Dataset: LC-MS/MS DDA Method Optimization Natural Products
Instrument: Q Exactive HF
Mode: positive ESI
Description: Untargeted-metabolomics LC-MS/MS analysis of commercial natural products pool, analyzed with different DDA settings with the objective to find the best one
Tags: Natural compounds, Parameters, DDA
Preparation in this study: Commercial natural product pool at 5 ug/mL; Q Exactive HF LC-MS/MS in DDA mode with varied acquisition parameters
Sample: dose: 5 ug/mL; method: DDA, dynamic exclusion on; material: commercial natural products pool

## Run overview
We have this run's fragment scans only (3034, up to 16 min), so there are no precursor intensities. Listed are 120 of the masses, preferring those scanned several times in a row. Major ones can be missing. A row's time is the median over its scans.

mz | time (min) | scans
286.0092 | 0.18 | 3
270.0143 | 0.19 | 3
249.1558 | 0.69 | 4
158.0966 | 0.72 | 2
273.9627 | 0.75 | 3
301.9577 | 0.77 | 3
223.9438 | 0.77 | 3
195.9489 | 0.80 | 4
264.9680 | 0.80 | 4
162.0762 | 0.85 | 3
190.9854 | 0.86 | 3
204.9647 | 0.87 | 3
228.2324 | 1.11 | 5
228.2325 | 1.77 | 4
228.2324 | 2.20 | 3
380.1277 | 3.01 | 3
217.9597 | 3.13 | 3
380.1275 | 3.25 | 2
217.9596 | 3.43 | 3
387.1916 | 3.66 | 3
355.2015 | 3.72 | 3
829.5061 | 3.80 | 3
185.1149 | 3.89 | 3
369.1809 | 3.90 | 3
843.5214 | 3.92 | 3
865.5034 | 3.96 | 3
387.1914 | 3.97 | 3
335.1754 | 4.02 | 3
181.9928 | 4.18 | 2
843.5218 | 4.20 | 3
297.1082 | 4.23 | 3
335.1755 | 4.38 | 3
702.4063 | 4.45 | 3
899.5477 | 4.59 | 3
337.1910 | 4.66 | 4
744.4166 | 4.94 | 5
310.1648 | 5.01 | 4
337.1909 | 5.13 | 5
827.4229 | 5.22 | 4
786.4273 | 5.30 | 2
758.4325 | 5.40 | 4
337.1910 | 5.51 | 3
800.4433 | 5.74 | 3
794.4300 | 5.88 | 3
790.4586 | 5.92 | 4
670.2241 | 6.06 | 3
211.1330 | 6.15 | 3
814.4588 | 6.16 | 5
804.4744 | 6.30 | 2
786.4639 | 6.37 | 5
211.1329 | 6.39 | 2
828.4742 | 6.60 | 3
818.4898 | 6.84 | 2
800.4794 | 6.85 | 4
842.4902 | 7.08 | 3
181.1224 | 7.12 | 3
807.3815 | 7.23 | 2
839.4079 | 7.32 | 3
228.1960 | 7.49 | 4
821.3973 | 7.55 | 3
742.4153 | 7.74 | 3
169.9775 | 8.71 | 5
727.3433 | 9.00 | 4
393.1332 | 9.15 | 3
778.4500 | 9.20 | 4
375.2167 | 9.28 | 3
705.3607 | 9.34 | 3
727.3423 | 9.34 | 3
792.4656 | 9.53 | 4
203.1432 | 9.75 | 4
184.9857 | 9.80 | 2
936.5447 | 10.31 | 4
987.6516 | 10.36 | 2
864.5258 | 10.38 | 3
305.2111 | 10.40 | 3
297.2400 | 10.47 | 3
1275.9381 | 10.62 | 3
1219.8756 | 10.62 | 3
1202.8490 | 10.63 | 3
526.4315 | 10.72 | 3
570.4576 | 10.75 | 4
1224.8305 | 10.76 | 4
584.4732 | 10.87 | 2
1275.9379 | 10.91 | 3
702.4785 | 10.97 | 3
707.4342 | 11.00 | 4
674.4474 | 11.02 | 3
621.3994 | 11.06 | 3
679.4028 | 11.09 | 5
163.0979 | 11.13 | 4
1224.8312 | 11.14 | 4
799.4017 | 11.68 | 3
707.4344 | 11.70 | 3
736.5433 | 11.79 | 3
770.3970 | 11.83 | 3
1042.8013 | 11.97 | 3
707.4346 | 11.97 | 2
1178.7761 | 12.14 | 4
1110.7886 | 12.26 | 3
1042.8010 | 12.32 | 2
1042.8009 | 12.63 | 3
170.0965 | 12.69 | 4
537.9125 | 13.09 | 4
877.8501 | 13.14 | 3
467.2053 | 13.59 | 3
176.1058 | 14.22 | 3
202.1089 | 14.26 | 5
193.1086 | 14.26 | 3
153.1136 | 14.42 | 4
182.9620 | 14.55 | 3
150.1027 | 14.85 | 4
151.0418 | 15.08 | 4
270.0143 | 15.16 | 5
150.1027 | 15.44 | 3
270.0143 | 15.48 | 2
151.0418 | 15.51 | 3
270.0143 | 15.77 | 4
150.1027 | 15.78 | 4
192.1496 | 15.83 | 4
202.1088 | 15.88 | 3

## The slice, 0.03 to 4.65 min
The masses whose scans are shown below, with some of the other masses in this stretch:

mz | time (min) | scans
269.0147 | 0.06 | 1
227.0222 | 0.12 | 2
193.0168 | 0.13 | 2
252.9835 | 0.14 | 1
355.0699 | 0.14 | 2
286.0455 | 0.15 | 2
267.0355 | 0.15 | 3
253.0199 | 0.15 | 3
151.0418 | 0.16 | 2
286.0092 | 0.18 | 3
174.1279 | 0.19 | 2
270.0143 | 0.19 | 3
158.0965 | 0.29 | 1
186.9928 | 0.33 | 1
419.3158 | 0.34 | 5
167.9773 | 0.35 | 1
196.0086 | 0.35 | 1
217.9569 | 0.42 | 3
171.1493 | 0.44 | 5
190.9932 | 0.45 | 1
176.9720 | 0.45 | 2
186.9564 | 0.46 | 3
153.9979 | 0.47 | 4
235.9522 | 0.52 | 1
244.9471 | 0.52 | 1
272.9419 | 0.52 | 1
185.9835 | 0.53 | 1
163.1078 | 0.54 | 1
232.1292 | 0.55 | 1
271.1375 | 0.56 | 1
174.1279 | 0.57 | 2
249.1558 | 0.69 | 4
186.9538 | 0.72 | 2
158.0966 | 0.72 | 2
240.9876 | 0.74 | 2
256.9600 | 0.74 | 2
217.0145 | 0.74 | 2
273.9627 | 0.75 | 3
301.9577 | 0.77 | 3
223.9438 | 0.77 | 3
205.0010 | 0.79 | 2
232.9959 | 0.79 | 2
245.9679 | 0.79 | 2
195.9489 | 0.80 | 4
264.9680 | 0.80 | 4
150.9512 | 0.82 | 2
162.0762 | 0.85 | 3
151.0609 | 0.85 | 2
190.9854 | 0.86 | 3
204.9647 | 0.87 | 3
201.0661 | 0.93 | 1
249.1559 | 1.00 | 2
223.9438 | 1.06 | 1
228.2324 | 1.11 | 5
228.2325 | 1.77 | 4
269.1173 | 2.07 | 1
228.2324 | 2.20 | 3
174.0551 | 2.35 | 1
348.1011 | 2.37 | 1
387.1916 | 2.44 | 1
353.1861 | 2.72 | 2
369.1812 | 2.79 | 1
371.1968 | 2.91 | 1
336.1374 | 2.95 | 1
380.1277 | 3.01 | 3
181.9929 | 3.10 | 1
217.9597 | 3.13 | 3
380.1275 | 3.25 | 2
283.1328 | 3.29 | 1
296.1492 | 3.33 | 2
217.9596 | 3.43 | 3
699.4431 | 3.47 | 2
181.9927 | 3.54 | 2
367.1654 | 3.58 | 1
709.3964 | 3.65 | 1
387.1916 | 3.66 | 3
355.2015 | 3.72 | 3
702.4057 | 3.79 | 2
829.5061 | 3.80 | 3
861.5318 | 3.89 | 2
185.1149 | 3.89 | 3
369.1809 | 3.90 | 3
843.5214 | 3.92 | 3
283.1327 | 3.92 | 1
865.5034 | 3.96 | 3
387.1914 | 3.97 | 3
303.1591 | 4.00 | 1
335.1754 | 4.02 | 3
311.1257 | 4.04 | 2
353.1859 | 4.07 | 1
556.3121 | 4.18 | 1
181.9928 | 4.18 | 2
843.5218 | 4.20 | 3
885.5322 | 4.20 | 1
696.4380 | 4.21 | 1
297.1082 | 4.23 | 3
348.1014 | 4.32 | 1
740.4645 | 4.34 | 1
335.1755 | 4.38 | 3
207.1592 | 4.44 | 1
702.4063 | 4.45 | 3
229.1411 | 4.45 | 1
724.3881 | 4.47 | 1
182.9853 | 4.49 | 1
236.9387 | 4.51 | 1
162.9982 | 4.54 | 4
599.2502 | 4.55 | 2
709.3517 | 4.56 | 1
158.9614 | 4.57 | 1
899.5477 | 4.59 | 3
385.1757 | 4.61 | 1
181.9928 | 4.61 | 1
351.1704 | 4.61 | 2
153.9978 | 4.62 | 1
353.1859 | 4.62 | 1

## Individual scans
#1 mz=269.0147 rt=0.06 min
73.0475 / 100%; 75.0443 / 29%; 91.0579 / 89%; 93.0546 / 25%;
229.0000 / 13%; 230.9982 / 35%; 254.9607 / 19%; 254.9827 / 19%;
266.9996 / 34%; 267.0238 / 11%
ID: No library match. Formula: undetermined.

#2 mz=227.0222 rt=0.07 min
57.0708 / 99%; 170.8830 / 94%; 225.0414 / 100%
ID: Likely siloxane background ion. A better scan would help confirm this. Confidence 0.93.

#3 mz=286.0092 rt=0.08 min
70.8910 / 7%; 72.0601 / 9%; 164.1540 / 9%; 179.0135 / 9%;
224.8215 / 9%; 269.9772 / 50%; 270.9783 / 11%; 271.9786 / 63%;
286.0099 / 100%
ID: Likely inorganic or metal-containing ion. A better scan would help confirm this. Confidence 0.78.

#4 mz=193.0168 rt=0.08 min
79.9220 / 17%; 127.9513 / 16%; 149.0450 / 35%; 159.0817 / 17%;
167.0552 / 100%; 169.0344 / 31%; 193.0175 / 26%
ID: Likely siloxane background ion. Confidence 0.95.

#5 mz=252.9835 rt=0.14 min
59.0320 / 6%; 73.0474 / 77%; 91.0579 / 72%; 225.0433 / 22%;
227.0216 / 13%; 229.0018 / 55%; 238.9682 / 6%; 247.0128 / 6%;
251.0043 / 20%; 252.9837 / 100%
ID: Likely metal adduct ion. Confidence 0.91.

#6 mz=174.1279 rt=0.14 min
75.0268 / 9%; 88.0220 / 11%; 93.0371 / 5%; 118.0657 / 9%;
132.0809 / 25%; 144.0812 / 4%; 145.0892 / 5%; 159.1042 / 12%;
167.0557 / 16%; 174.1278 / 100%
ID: Tentatively 2,2,4-Trimethyl-1,2-dihydroquinoline, CC1=CC(C)(C)Nc2ccccc21 or a related isomer (C12H15N, [M+H]+). Confidence 0.60.
Annotated peaks: 118.0657 = C8H8N+ (loss of C4H8) | 132.0809 = C9H10N+ (loss of C3H6) | 144.0812 = C10H10N+ (loss of C2H6) | 145.0892 = C10H11N+• | 159.1042 = C11H13N+• | 174.1278 = C12H16N+ precursor
Ranked candidates for C12H15N [M+H]+: 2,2,4-Trimethyl-1,2-dihydroquinoline, CC1=CC(C)(C)Nc2ccccc21, p=40% | none of these, p=60%

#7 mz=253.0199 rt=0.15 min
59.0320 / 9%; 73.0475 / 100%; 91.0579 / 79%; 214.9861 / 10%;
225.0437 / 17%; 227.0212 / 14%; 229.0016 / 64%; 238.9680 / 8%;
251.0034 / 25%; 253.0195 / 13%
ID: Reads as iron adduct ion (FeC7H17O4S+). Confidence 0.92.

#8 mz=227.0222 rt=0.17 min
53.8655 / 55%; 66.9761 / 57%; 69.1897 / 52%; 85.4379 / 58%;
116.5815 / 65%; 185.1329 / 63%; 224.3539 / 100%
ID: Likely siloxane background ion. A better scan would help confirm this. Confidence 0.93.

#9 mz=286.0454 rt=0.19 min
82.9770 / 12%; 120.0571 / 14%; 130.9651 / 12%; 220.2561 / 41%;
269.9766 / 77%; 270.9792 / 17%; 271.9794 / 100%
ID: Likely inorganic or metal-containing ion. A better scan would help confirm this. Confidence 0.78.

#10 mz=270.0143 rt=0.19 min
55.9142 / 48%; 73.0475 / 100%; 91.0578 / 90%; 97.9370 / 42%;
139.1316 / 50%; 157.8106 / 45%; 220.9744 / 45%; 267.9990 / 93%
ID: Likely siloxane background ion. A better scan would help confirm this. Confidence 0.93.

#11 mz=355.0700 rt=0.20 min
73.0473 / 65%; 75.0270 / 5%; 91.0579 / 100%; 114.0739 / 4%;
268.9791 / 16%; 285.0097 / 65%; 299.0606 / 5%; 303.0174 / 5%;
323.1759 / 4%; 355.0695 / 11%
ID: Likely siloxane background ion. Confidence 0.95.

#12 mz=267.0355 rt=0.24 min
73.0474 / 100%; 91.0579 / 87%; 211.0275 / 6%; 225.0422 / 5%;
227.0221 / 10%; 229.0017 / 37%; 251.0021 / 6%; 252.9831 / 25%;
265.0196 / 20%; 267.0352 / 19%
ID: Likely metal adduct ion. A better scan would help confirm this. Confidence 0.95.

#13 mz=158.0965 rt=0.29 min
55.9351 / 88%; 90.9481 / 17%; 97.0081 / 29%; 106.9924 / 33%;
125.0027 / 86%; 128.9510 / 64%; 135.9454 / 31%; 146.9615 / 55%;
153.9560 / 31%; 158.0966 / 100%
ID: Ion formula probably C11H12N+. Possibly formed in the source. Some main peaks are unassigned, so the spectrum may be mixed.

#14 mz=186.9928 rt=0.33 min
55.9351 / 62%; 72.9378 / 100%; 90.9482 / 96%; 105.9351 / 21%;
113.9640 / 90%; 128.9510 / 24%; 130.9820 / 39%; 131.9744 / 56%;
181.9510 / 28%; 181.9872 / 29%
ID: Likely inorganic or metal-containing ion. Confidence 0.80.

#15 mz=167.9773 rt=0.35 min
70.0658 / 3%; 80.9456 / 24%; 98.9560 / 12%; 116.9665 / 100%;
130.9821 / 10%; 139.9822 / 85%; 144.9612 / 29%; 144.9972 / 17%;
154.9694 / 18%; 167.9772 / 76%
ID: Likely inorganic or metal-containing ion. Confidence 0.80.

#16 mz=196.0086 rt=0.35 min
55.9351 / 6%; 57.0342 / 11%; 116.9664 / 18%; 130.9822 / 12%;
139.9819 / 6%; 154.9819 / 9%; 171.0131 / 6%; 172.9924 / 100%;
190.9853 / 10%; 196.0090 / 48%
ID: Likely inorganic or metal-containing ion. Confidence 0.80.

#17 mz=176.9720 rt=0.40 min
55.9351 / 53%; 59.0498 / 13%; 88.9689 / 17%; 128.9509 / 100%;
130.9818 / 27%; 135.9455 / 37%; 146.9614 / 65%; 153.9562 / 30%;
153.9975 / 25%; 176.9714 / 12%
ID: Likely inorganic or metal-containing ion. Confidence 0.80.

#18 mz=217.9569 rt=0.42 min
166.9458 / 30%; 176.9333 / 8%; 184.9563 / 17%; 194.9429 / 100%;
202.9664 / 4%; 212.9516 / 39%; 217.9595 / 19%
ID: Likely inorganic or metal-containing ion. Confidence 0.80.

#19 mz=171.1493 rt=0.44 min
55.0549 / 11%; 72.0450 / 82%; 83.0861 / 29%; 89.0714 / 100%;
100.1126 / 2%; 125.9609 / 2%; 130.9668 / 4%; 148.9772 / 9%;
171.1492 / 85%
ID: Likely formula C9H18N2O ([M+H]+, ion C9H19N2O+). Confidence 0.90.
Annotated peaks: 55.0549 = C4H7+ (loss of C5H12N2O) | 72.0450 = C3H6NO+ (loss of C6H13N) | 83.0861 = C6H11+ (loss of C3H8N2O) | 89.0714 = C3H9N2O+ (loss of C6H10) | 171.1492 = C9H19N2O+ precursor
Ranked candidates for C9H18N2O [M+H]+: 3-Cyclohexyl-1,1-dimethylurea, CN(C)C(=O)NC1CCCCC1, p=14% | none of these, p=86%

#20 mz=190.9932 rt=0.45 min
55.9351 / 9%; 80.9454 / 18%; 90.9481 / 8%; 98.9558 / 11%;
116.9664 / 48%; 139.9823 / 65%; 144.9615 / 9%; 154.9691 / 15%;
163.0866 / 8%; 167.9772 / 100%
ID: Likely inorganic or metal-containing ion. Confidence 0.80.

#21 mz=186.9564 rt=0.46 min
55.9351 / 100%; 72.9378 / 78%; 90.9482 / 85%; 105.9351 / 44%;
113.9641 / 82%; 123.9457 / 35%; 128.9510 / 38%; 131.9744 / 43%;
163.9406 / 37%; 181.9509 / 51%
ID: Likely inorganic or metal-containing ion. Confidence 0.80.

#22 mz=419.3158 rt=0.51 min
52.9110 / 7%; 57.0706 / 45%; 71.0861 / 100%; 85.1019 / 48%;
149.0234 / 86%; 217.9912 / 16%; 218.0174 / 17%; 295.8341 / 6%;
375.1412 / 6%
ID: Likely formula C26H42O4 ([M+H]+, ion C26H43O4+). Confidence 0.96. Class: Benzene and substituted derivatives.
Annotated peaks: 57.0706 = C4H9+ | 71.0861 = C5H11+ | 85.1019 = C6H13+ | 149.0234 = C8H5O3+

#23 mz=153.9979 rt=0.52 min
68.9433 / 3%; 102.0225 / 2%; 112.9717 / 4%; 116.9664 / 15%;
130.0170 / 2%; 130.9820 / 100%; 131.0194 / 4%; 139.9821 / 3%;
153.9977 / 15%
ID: Likely inorganic or metal-containing ion. Confidence 0.80.

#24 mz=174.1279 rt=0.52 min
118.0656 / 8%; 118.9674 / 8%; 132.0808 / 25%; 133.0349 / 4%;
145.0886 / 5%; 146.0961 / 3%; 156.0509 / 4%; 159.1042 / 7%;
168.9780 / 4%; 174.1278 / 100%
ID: Likely formula C12H15N ([M+H]+, ion C12H16N+). A better scan would help confirm this. Confidence 0.87.
Annotated peaks: 118.0656 = C8H8N+ (loss of C4H8) | 132.0808 = C9H10N+ (loss of C3H6) | 145.0886 = C10H11N+• | 146.0961 = C10H12N+ (loss of C2H4) | 159.1042 = C11H13N+• | 174.1278 = C12H16N+ precursor
Ranked candidates for C12H15N [M+H]+: 2,2,4-Trimethyl-1,2-dihydroquinoline, CC1=CC(C)(C)Nc2ccccc21, p=20% | none of these, p=80%

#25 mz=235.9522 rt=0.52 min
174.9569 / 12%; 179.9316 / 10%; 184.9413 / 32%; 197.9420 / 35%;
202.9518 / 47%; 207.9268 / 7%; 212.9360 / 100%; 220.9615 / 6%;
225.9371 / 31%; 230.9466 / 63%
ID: Likely inorganic or metal-containing ion. Confidence 0.80.

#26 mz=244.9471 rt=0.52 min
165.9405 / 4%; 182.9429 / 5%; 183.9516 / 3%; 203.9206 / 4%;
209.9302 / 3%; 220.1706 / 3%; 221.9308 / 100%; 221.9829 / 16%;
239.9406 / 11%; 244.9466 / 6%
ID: Likely inorganic or metal-containing ion. Confidence 0.80.

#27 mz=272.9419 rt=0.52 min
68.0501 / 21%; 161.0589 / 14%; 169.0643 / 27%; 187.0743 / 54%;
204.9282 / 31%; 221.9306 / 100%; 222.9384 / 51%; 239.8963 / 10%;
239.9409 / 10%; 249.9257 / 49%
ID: Likely inorganic or metal-containing ion. Confidence 0.65.

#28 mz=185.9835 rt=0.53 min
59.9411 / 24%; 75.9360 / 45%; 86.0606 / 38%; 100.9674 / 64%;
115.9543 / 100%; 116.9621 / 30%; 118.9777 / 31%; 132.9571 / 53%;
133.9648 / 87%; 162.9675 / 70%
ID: Likely inorganic or metal-containing ion. Confidence 0.80.

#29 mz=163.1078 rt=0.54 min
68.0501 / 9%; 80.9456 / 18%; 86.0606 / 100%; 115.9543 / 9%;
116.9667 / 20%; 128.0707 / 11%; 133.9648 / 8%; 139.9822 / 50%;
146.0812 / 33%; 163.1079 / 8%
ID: Likely formula C6H14N2O3 ([M+H]+, ion C6H15N2O3+). Confidence 0.86. Class: Carboxylic acids and derivatives.
Annotated peaks: 68.0501 = C4H6N+ | 86.0606 = C4H8NO+ (loss of C2H7NO2) | 128.0707 = C6H10NO2+ (loss of H2O + NH3) | 146.0812 = C6H12NO3+ (loss of NH3) | 163.1079 = C6H15N2O3+ precursor

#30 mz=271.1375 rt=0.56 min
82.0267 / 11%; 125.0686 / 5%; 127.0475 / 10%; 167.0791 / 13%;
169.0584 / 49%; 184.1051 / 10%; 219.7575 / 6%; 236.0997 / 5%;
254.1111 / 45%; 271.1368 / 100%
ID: Likely Negamycin, CN(CC(=O)O)NC(=O)CC(N)CC(O)CN (C9H20N4O4, [M+Na]+). Confidence 0.75. Class: Carboxylic acids and derivatives.
Annotated peaks: 82.0267 = C2H5NNaO+ (loss of C7H15N3O3) | 125.0686 = C4H10N2NaO+ (loss of C5H10N2O3) | 127.0475 = C3H8N2NaO2+ (loss of C6H12N2O2) | 167.0791 = C6H12N2NaO2+ (loss of C3H8N2O2) | 169.0584 = C5H10N2NaO3+ (loss of C4H10N2O) | 184.1051 = C6H15N3NaO2+ (loss of C3H5NO2) | 254.1111 = C9H17N3NaO4+ (loss of NH3) | 271.1368 = C9H20N4NaO4+ precursor
Ranked candidates for C9H20N4O4 [M+Na]+: Negamycin, CN(CC(=O)O)NC(=O)CC(N)CC(O)CN, p=75% | none of these, p=25%

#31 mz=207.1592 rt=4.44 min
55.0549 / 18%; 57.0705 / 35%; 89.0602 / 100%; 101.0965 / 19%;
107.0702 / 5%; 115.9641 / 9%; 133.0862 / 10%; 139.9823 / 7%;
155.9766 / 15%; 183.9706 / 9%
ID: Likely Triethylene glycol monobutyl ether, CCCCOCCOCCOCCO (C10H22O4, [M+H]+). Confidence 0.89. Class: Organooxygen compounds.
Annotated peaks: 55.0549 = C4H7+ | 57.0705 = C4H9+ from *CCCC | 89.0602 = C4H9O2+ from *CCOCCO | 101.0965 = C6H13O+ from *CCOCCCC | 107.0702 = C4H11O3+ from *OCCOCCO | 133.0862 = C6H13O3+ from *CCOCCOCCO
Ranked candidates for C10H22O4 [M+H]+: Triethylene glycol monobutyl ether, CCCCOCCOCCOCCO, p=89% | none of these, p=11%

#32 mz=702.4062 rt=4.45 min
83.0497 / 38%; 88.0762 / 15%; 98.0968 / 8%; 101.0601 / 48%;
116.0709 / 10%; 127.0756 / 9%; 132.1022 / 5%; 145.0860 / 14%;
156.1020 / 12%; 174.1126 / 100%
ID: Likely Turimycin, COC1C(O)CC(=O)OC(C)CC=CC=CC(O)C(C)CC(CC=O)C1OC1OC(C)C(OC2CC(C)(O)C(O)C(C)O2)C(N(C)C)C1O (C35H59NO13, [M+H]+). Confidence 0.78. Class: Organooxygen compounds.
Annotated peaks: 83.0497 = C5H7O+ | 88.0762 = C4H10NO+ | 98.0968 = C6H12N+ | 101.0601 = C5H9O2+ | 116.0709 = C5H10NO2+ | 127.0756 = C7H11O2+ | 132.1022 = C6H14NO2+ | 145.0860 = C7H13O3+ from *C1CC(C)(O)C(O)C(C)O1 | 156.1020 = C8H14NO2+ | 174.1126 = C8H16NO3+
Ranked candidates for C35H59NO13 [M+H]+: Turimycin, COC1C(O)CC(=O)OC(C)CC=CC=CC(O)C(C)CC(CC=O)C1OC1OC(C)C(OC2CC(C)(O)C(O)C(C)O2)C(N(C)C)C1O, p=78% | none of these, p=22%

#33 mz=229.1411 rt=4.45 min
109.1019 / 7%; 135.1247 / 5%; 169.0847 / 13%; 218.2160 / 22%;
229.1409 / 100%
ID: Comes out with scan 31, and the two masses fit one molecule, C10H22O4, as [M+H]+ there and [M+Na]+ here. The ion is then C10H22NaO4+.

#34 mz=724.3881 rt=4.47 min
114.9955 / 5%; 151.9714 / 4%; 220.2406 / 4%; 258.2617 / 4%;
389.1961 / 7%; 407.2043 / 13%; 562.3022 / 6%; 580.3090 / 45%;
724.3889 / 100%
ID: Comes out with scan 32, and the two masses fit one molecule, C35H59NO13, as [M+H]+ there and [M+Na]+ here. Tentatively Turimycin, COC1C(O)CC(=O)OC(C)CC=CC=CC(O)C(C)CC(CC=O)C1OC1OC(C)C(OC2CC(C)(O)C(O)C(C)O2)C(N(C)C)C1O (C35H59NO13, [M+Na]+). Confidence 0.60. Class: Organooxygen compounds.
Annotated peaks: 389.1961 = C22H29O6+ | 407.2043 = C20H32NaO7+ | 580.3090 = C28H47NNaO10+ (loss of C7H12O3) | 724.3889 = C35H59NNaO13+ precursor
Ranked candidates for C35H59NO13 [M+Na]+: Turimycin, COC1C(O)CC(=O)OC(C)CC=CC=CC(O)C(C)CC(CC=O)C1OC1OC(C)C(OC2CC(C)(O)C(O)C(C)O2)C(N(C)C)C1O, p=60% | none of these, p=40%

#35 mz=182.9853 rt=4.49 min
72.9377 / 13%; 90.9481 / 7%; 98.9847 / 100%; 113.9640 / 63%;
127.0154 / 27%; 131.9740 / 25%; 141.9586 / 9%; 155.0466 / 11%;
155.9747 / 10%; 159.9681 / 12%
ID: Likely inorganic or metal-containing ion. Confidence 0.80.

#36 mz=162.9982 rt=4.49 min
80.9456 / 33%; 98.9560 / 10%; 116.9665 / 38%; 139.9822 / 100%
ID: Likely inorganic or metal-containing ion. Confidence 0.80.

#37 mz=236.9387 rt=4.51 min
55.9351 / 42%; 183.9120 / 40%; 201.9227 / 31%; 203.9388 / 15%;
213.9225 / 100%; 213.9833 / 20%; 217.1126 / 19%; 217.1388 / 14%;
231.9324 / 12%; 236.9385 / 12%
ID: Likely inorganic or metal-containing ion. Confidence 0.80.

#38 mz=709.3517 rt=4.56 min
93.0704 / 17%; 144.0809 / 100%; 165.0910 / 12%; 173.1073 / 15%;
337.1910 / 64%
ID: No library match. Formula: undetermined. By mass alone: 173.1073 C11H13N2+, 144.0809 C10H10N+, 93.0704 C7H9+.

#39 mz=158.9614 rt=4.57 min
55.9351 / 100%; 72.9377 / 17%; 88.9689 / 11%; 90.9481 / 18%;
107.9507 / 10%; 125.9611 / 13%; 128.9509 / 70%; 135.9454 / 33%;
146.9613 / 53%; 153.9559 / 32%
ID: Likely salt cluster ion. Confidence 0.80.

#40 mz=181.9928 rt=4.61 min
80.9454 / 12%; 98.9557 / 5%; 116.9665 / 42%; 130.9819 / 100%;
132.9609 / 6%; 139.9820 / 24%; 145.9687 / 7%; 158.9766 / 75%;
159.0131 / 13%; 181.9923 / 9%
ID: Likely inorganic or metal-containing ion. Confidence 0.80.

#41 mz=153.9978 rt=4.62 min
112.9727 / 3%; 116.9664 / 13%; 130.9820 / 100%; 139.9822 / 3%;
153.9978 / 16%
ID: Likely inorganic or metal-containing ion. Confidence 0.80.

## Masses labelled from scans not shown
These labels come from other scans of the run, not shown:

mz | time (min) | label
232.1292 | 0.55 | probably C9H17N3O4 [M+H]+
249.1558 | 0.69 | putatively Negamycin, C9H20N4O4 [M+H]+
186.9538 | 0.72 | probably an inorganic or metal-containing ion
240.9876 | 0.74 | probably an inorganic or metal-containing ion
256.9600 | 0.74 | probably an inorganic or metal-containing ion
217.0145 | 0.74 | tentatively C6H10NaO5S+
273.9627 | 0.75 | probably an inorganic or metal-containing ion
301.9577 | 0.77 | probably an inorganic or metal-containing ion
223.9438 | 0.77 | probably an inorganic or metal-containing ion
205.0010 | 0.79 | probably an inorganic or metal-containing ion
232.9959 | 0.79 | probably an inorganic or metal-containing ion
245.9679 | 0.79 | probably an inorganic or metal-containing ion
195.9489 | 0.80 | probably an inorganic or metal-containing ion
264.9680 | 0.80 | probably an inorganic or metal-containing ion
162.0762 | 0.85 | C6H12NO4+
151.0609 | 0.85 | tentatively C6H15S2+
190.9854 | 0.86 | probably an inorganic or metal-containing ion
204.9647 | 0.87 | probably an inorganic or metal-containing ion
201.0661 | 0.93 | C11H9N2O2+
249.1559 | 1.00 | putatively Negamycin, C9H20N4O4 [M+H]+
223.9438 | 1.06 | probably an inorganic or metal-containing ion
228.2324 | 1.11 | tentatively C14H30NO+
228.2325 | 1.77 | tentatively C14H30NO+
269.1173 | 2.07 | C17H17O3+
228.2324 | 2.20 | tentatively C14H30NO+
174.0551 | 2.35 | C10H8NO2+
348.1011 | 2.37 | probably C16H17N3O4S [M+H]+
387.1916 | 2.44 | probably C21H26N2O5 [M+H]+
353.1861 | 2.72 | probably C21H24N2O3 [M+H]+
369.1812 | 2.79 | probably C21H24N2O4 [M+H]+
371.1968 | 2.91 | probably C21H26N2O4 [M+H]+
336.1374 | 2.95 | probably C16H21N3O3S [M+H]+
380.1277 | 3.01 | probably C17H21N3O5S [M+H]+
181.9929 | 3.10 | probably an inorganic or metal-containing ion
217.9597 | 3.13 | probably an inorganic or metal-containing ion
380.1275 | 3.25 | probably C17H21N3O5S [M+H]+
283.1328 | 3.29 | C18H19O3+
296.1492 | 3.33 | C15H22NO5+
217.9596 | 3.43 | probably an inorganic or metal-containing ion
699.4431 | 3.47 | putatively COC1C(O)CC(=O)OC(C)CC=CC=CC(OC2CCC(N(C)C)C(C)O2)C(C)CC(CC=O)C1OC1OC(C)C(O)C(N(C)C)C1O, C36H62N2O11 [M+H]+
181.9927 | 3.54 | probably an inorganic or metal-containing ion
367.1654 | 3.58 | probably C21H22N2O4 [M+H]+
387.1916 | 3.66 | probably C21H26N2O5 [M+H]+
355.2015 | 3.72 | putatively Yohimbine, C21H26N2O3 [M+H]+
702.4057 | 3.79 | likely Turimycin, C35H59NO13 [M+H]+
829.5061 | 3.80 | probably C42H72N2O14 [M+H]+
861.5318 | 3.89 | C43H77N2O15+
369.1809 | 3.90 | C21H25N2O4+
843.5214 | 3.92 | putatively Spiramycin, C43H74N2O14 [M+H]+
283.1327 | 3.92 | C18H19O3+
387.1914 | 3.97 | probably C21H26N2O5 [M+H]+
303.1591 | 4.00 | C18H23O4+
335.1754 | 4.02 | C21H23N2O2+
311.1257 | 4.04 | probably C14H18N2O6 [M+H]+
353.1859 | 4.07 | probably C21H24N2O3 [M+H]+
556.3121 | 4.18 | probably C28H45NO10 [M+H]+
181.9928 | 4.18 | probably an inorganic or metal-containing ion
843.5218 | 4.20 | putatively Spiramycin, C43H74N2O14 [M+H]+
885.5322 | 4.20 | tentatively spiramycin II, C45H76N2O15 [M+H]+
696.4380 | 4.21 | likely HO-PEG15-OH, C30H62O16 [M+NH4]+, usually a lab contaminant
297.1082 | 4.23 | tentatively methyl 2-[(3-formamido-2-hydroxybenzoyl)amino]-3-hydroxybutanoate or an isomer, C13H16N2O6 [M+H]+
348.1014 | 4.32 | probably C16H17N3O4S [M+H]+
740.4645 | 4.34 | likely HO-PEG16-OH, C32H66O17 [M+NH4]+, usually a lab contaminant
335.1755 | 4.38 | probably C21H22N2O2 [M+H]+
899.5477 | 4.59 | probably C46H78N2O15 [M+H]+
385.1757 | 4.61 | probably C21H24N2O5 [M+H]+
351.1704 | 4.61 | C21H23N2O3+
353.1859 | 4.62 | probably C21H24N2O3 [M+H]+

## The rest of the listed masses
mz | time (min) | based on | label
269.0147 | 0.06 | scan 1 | unknown
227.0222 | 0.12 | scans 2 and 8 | probably a siloxane background ion
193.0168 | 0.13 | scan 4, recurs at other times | probably a siloxane background ion (perhaps background, or a peak's tail)
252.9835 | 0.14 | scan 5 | probably a metal adduct ion
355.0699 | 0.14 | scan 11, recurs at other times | probably a siloxane background ion (perhaps background, or a peak's tail)
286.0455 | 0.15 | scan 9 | probably an inorganic or metal-containing ion
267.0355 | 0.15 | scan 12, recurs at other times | probably a metal adduct ion (perhaps background, or a peak's tail)
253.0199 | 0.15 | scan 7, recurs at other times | probably an iron adduct ion (perhaps background, or a peak's tail)
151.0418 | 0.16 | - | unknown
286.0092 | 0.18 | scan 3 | probably an inorganic or metal-containing ion
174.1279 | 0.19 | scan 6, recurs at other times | tentatively 2,2,4-Trimethyl-1,2-dihydroquinoline or an isomer, C12H15N [M+H]+, usually a lab contaminant (perhaps background, or a peak's tail)
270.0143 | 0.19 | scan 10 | probably a siloxane background ion
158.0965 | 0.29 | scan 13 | tentatively C11H12N+ (the spectrum may be mixed)
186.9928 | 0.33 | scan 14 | probably an inorganic or metal-containing ion
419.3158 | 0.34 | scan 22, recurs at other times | probably C26H42O4 [M+H]+ (perhaps background, or a peak's tail)
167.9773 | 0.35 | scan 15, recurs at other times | probably an inorganic or metal-containing ion (perhaps background, or a peak's tail)
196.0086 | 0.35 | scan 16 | probably an inorganic or metal-containing ion
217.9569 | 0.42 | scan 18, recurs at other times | probably an inorganic or metal-containing ion (perhaps background, or a peak's tail)
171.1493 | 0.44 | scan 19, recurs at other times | probably C9H18N2O [M+H]+ (perhaps background, or a peak's tail)
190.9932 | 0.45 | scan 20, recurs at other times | probably an inorganic or metal-containing ion (perhaps background, or a peak's tail)
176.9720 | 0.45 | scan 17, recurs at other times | probably an inorganic or metal-containing ion (perhaps background, or a peak's tail)
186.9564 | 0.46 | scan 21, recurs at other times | probably an inorganic or metal-containing ion (perhaps background, or a peak's tail)
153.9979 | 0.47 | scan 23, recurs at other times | probably an inorganic or metal-containing ion (perhaps background, or a peak's tail)
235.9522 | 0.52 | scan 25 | probably an inorganic or metal-containing ion
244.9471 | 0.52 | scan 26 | probably an inorganic or metal-containing ion
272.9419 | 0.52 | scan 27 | probably an inorganic or metal-containing ion
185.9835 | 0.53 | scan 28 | probably an inorganic or metal-containing ion
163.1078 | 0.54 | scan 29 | probably C6H14N2O3 [M+H]+
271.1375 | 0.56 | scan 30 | likely Negamycin, C9H20N4O4 [M+Na]+
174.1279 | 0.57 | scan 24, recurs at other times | probably C12H15N [M+H]+ (perhaps background, or a peak's tail)
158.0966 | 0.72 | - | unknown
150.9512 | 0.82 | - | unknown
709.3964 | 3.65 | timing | probably [2M+H]+ of the molecule that gives 355.2015 (putatively Yohimbine)
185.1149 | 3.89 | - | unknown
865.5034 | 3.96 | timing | probably [M+Na]+ of the molecule that gives 843.5214 (putatively Spiramycin)
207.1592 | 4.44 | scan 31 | likely Triethylene glycol monobutyl ether, C10H22O4 [M+H]+, usually a lab contaminant
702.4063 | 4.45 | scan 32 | likely Turimycin, C35H59NO13 [M+H]+
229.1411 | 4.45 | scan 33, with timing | probably [M+Na]+ of the molecule that gives 207.1592 (likely Triethylene glycol monobutyl ether), usually a lab contaminant
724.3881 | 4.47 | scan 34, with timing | probably [M+Na]+ of the molecule that gives 702.4063 (likely Turimycin)
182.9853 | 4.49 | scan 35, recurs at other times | probably an inorganic or metal-containing ion (perhaps background, or a peak's tail)
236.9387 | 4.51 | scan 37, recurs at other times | probably an inorganic or metal-containing ion (perhaps background, or a peak's tail)
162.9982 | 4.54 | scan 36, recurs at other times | probably an inorganic or metal-containing ion (perhaps background, or a peak's tail)
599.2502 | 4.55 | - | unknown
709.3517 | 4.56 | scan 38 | unknown
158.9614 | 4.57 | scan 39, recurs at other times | probably a salt cluster ion (perhaps background, or a peak's tail)
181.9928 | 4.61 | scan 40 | probably an inorganic or metal-containing ion
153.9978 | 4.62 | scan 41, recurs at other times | probably an inorganic or metal-containing ion (perhaps background, or a peak's tail)

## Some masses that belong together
- At 3.72 min, 2 masses probably come from one molecule, putatively Yohimbine (C21H26N2O3): 355.2015 [M+H]+ and 709.3964 [2M+H]+.
- At 3.92 min, 2 masses probably come from one molecule, putatively Spiramycin (C43H74N2O14): 843.5214 [M+H]+ and 865.5034 [M+Na]+.
- At 4.44 min, 2 masses probably come from one molecule, likely Triethylene glycol monobutyl ether (C10H22O4), usually a lab contaminant: 207.1592 [M+H]+ and 229.1411 [M+Na]+.
- At 4.45 min, 2 masses probably come from one molecule, likely Turimycin (C35H59NO13): 702.4063 [M+H]+ and 724.3881 [M+Na]+.